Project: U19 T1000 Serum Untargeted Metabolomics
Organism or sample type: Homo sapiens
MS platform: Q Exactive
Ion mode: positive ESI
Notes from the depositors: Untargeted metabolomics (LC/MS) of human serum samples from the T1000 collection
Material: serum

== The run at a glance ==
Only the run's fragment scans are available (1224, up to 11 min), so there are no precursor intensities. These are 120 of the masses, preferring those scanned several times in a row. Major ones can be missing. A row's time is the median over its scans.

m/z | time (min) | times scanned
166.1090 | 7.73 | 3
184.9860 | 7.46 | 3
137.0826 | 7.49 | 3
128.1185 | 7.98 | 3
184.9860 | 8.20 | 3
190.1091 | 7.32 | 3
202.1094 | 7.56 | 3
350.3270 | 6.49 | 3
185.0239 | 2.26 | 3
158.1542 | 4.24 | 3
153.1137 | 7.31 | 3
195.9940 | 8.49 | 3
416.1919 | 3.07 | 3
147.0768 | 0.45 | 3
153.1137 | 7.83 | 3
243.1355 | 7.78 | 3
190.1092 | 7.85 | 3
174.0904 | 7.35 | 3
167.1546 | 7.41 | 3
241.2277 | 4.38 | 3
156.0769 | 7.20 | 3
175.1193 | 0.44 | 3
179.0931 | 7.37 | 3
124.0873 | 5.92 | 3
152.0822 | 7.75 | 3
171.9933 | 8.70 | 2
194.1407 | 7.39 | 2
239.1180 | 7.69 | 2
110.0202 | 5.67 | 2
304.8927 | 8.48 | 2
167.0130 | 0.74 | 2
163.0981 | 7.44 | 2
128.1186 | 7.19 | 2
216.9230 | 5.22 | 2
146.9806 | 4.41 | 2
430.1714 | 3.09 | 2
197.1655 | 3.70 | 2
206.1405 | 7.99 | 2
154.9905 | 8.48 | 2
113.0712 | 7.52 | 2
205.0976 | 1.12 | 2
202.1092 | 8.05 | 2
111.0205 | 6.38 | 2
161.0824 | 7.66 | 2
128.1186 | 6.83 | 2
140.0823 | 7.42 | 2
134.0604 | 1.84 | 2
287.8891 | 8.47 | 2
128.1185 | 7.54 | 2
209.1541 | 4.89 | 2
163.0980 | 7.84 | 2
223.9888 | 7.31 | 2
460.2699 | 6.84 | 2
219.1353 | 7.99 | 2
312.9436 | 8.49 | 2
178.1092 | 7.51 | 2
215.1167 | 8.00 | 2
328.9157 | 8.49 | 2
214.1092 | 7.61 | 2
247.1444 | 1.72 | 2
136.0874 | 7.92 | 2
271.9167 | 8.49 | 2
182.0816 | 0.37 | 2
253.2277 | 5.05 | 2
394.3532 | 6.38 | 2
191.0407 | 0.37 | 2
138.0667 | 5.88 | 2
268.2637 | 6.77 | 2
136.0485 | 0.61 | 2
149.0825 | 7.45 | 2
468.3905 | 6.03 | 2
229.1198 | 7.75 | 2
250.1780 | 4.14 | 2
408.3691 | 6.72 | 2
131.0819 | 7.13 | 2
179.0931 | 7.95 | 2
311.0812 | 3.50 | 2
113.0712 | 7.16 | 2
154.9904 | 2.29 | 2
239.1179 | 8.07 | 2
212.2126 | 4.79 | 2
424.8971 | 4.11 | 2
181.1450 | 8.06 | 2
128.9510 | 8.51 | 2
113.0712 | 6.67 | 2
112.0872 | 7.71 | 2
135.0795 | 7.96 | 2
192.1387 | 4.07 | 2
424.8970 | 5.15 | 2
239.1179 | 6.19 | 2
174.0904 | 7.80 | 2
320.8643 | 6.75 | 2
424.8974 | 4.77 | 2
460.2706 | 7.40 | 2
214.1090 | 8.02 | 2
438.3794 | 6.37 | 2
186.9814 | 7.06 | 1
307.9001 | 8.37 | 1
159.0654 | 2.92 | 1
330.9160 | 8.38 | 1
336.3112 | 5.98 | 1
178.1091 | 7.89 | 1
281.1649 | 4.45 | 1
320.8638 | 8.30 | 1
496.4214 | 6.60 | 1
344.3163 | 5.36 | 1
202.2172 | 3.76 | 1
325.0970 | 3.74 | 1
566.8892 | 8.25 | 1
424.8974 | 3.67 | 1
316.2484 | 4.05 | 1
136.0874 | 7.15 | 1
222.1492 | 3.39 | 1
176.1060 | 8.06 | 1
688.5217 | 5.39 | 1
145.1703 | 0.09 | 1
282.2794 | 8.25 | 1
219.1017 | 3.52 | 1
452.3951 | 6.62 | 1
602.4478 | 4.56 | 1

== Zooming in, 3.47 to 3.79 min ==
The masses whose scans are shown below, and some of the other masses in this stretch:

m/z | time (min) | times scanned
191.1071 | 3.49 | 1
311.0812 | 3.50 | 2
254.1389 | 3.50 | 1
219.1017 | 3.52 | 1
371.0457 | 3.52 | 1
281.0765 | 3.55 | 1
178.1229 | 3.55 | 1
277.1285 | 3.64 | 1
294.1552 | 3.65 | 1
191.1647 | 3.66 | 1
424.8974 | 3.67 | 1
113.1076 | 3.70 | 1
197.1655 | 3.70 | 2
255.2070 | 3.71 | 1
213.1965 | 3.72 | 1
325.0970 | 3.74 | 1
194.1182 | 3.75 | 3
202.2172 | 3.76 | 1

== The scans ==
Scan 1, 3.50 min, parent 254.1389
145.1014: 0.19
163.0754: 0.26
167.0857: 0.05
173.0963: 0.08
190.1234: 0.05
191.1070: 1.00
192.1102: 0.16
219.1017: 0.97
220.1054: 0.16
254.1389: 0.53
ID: Best structure, with high confidence: Ibuprofen carboxy acid, CC(Cc1ccc(C(C)C(=O)O)cc1)C(=O)O (C13H16O4, [M+NH4]+). (p = 0.92). Class: Phenylpropanoic acids.
Candidates for C13H16O4 [M+NH4]+, with the chance of each: Ibuprofen carboxy acid, CC(Cc1ccc(C(C)C(=O)O)cc1)C(=O)O (0.92); something else (0.08)
Peak formulas, by exact mass: 145.1014 C11H13+; 163.0754 C10H11O2+ (loss of C3H9NO2); 173.0963 C12H13O+; 190.1234 C12H16NO+ (loss of CH2O2 + H2O); 191.1070 C12H15O2+ (loss of CH5NO2); 219.1017 C13H15O3+ (loss of H2O + NH3); 254.1389 C13H20NO4+ (precursor)

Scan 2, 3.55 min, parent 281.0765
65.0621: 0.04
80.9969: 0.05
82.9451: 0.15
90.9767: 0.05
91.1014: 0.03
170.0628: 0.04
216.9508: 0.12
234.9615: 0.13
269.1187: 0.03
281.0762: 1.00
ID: Comes out with scan 1, and together they fit one molecule, C13H16O4, as [M+NH4]+ there and [M+2Na-H]+ here. Without that clue: Likely inorganic or metal-containing ion. This scan alone may not settle the call. (p = 0.78)

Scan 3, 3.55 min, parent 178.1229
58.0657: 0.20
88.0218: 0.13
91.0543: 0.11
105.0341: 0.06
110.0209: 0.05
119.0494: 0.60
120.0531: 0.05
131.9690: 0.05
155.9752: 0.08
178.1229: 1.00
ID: Ion formula C11H16NO+; adduct and structure open. This scan alone may not settle the call. (p = 0.98).
Peak formulas, by exact mass: 58.0657 C3H8N+; 91.0543 C7H7+ (loss of C4H9NO); 105.0341 C7H5O+ (loss of C4H11N); 119.0494 C8H7O+ (loss of C3H9N); 178.1229 C11H16NO+ (precursor)

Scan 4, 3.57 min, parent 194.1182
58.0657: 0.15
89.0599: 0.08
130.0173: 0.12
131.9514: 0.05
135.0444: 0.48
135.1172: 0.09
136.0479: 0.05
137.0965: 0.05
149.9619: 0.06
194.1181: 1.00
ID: Best ion formula, uncertain: C11H16NO2+. (p = 0.62).
Candidates, with the chance of each: (3-carboxyphenyl)methyl-trimethylazanium, C[N+](C)(C)Cc1cccc(C(=O)O)c1 as [M]+ (0.34); (4-carboxyphenyl)methyl-trimethylazanium, C[N+](C)(C)Cc1ccc(C(=O)O)cc1 as [M]+ (0.12); 1,3-Benzodioxolylbutanamine, CCC(N)Cc1ccc2c(c1)OCO2 as [M+H]+ (0.05); something else (0.49)
Peak formulas, by exact mass: 58.0657 C3H8N+; 135.0444 C8H7O2+ (loss of C3H9N); 135.1172 C10H15+ (loss of CHNO2); 137.0965 C9H13O+ (loss of C2H3NO); 194.1181 C11H16NO2+ (precursor)

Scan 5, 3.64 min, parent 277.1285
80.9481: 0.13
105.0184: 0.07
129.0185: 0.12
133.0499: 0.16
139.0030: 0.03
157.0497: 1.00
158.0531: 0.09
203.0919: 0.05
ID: [M+H]+ of Triethyl citrate (C12H20O7); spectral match. C(=O)(CC(O)(CC(=O)OCC)C(=O)OCC)OCC.
Peak formulas, by exact mass: 105.0184 C3H5O4+; 129.0185 C5H5O4+; 133.0499 C5H9O4+; 157.0497 C7H9O4+; 203.0919 C9H15O5+ (loss of C3H6O2)

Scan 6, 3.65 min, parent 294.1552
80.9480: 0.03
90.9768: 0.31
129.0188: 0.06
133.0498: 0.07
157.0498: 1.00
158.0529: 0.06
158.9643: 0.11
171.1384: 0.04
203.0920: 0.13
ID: Appears at about the same time as scan 5, and the two masses fit one molecule, C12H20O7, as [M+H]+ there and [M+NH4]+ here. Likely Triethyl citrate, CCOC(=O)CC(O)(CC(=O)OCC)C(=O)OCC (C12H20O7, [M+NH4]+). (p = 0.89).
Candidates for C12H20O7 [M+NH4]+, with the chance of each: Triethyl citrate, CCOC(=O)CC(O)(CC(=O)OCC)C(=O)OCC (0.89); something else (0.11)
Peak formulas, by exact mass: 129.0188 C5H5O4+; 133.0498 C5H9O4+; 157.0498 C7H9O4+; 171.1384 C10H19O2+; 203.0920 C9H15O5+ (loss of C3H9NO2)

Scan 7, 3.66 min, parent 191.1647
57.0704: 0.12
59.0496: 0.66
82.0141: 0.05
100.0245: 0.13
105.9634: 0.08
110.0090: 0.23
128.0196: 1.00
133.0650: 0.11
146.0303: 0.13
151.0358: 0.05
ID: Ion C10H23O3+, likely [M+H]+ of C10H22O3; structure open. Much of the strong signal is not assigned to this ion.

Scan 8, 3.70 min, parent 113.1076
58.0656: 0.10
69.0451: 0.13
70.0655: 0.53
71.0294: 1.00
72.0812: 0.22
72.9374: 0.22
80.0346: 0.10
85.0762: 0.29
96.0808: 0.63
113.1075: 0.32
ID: Ion C6H13N2+, likely [M+H]+ of C6H12N2; structure open. (p = 0.90).
Peak formulas, by exact mass: 58.0656 C3H8N+ (loss of C3H5N); 69.0451 C3H5N2+ (loss of C3H8); 70.0655 C4H8N+ (loss of C2H5N); 72.0812 C4H10N+ (loss of C2H3N); 85.0762 C4H9N2+ (loss of C2H4); 96.0808 C6H10N+ (loss of NH3); 113.1075 C6H13N2+ (precursor)

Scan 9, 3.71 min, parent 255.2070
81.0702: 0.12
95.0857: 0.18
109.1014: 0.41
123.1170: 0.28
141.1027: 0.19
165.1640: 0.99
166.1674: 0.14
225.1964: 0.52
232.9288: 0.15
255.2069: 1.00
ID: Best ion formula, uncertain: C14H27N2O2+. (p = 0.85).
Peak formulas, by exact mass: 81.0702 C6H9+; 95.0857 C7H11+; 109.1014 C8H13+; 123.1170 C9H15+; 141.1027 C7H13N2O+; 165.1640 C12H21+ (loss of C2H6N2O2); 225.1964 C13H25N2O+ (loss of CH2O); 255.2069 C14H27N2O2+ (precursor)

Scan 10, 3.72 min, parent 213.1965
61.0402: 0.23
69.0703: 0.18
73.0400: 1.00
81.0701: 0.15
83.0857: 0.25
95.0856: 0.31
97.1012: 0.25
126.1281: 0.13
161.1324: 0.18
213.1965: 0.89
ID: Ion C12H25N2O+, likely [M+H]+ of C12H24N2O; structure open. (p = 0.85).
Peak formulas, by exact mass: 69.0703 C5H9+; 73.0400 C2H5N2O+; 81.0701 C6H9+; 83.0857 C6H11+; 95.0856 C7H11+; 97.1012 C7H13+; 126.1281 C8H16N+ (loss of C4H9NO); 213.1965 C12H25N2O+ (precursor)

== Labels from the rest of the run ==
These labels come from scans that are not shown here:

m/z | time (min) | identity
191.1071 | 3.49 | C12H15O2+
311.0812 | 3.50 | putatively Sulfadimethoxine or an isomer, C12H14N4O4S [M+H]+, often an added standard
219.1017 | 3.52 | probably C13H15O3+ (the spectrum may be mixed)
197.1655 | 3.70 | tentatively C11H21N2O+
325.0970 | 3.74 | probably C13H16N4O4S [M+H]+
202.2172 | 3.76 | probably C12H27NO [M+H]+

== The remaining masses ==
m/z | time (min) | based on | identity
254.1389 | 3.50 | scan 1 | Ibuprofen carboxy acid, C13H16O4 [M+NH4]+
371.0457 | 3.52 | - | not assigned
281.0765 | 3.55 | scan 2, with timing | probably [M+2Na-H]+ of the molecule that gives 254.1389 (Ibuprofen carboxy acid)
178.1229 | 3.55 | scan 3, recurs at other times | probably C11H16NO+ (perhaps background, or a peak's tail)
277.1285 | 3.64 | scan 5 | putatively Triethyl citrate, C12H20O7 [M+H]+, usually a lab contaminant
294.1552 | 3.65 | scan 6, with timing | probably [M+NH4]+ of the molecule that gives 277.1285 (putatively Triethyl citrate), usually a lab contaminant
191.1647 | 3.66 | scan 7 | probably C10H22O3 [M+H]+ (the spectrum may be mixed)
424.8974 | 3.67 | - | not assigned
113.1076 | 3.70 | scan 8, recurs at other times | probably C6H12N2 [M+H]+ (perhaps background, or a peak's tail)
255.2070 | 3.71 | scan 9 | tentatively C14H27N2O2+
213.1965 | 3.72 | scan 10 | probably C12H24N2O [M+H]+
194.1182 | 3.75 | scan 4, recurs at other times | tentatively C11H16NO2+ (perhaps background, or a peak's tail)

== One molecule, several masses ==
- At 3.50 min, 2 masses probably come from one molecule, Ibuprofen carboxy acid (C13H16O4): 254.1389 [M+NH4]+ and 281.0765 [M+2Na-H]+.
- At 3.64 min, 2 masses probably come from one molecule, putatively Triethyl citrate (C12H20O7), usually a lab contaminant: 277.1285 [M+H]+ and 294.1552 [M+NH4]+.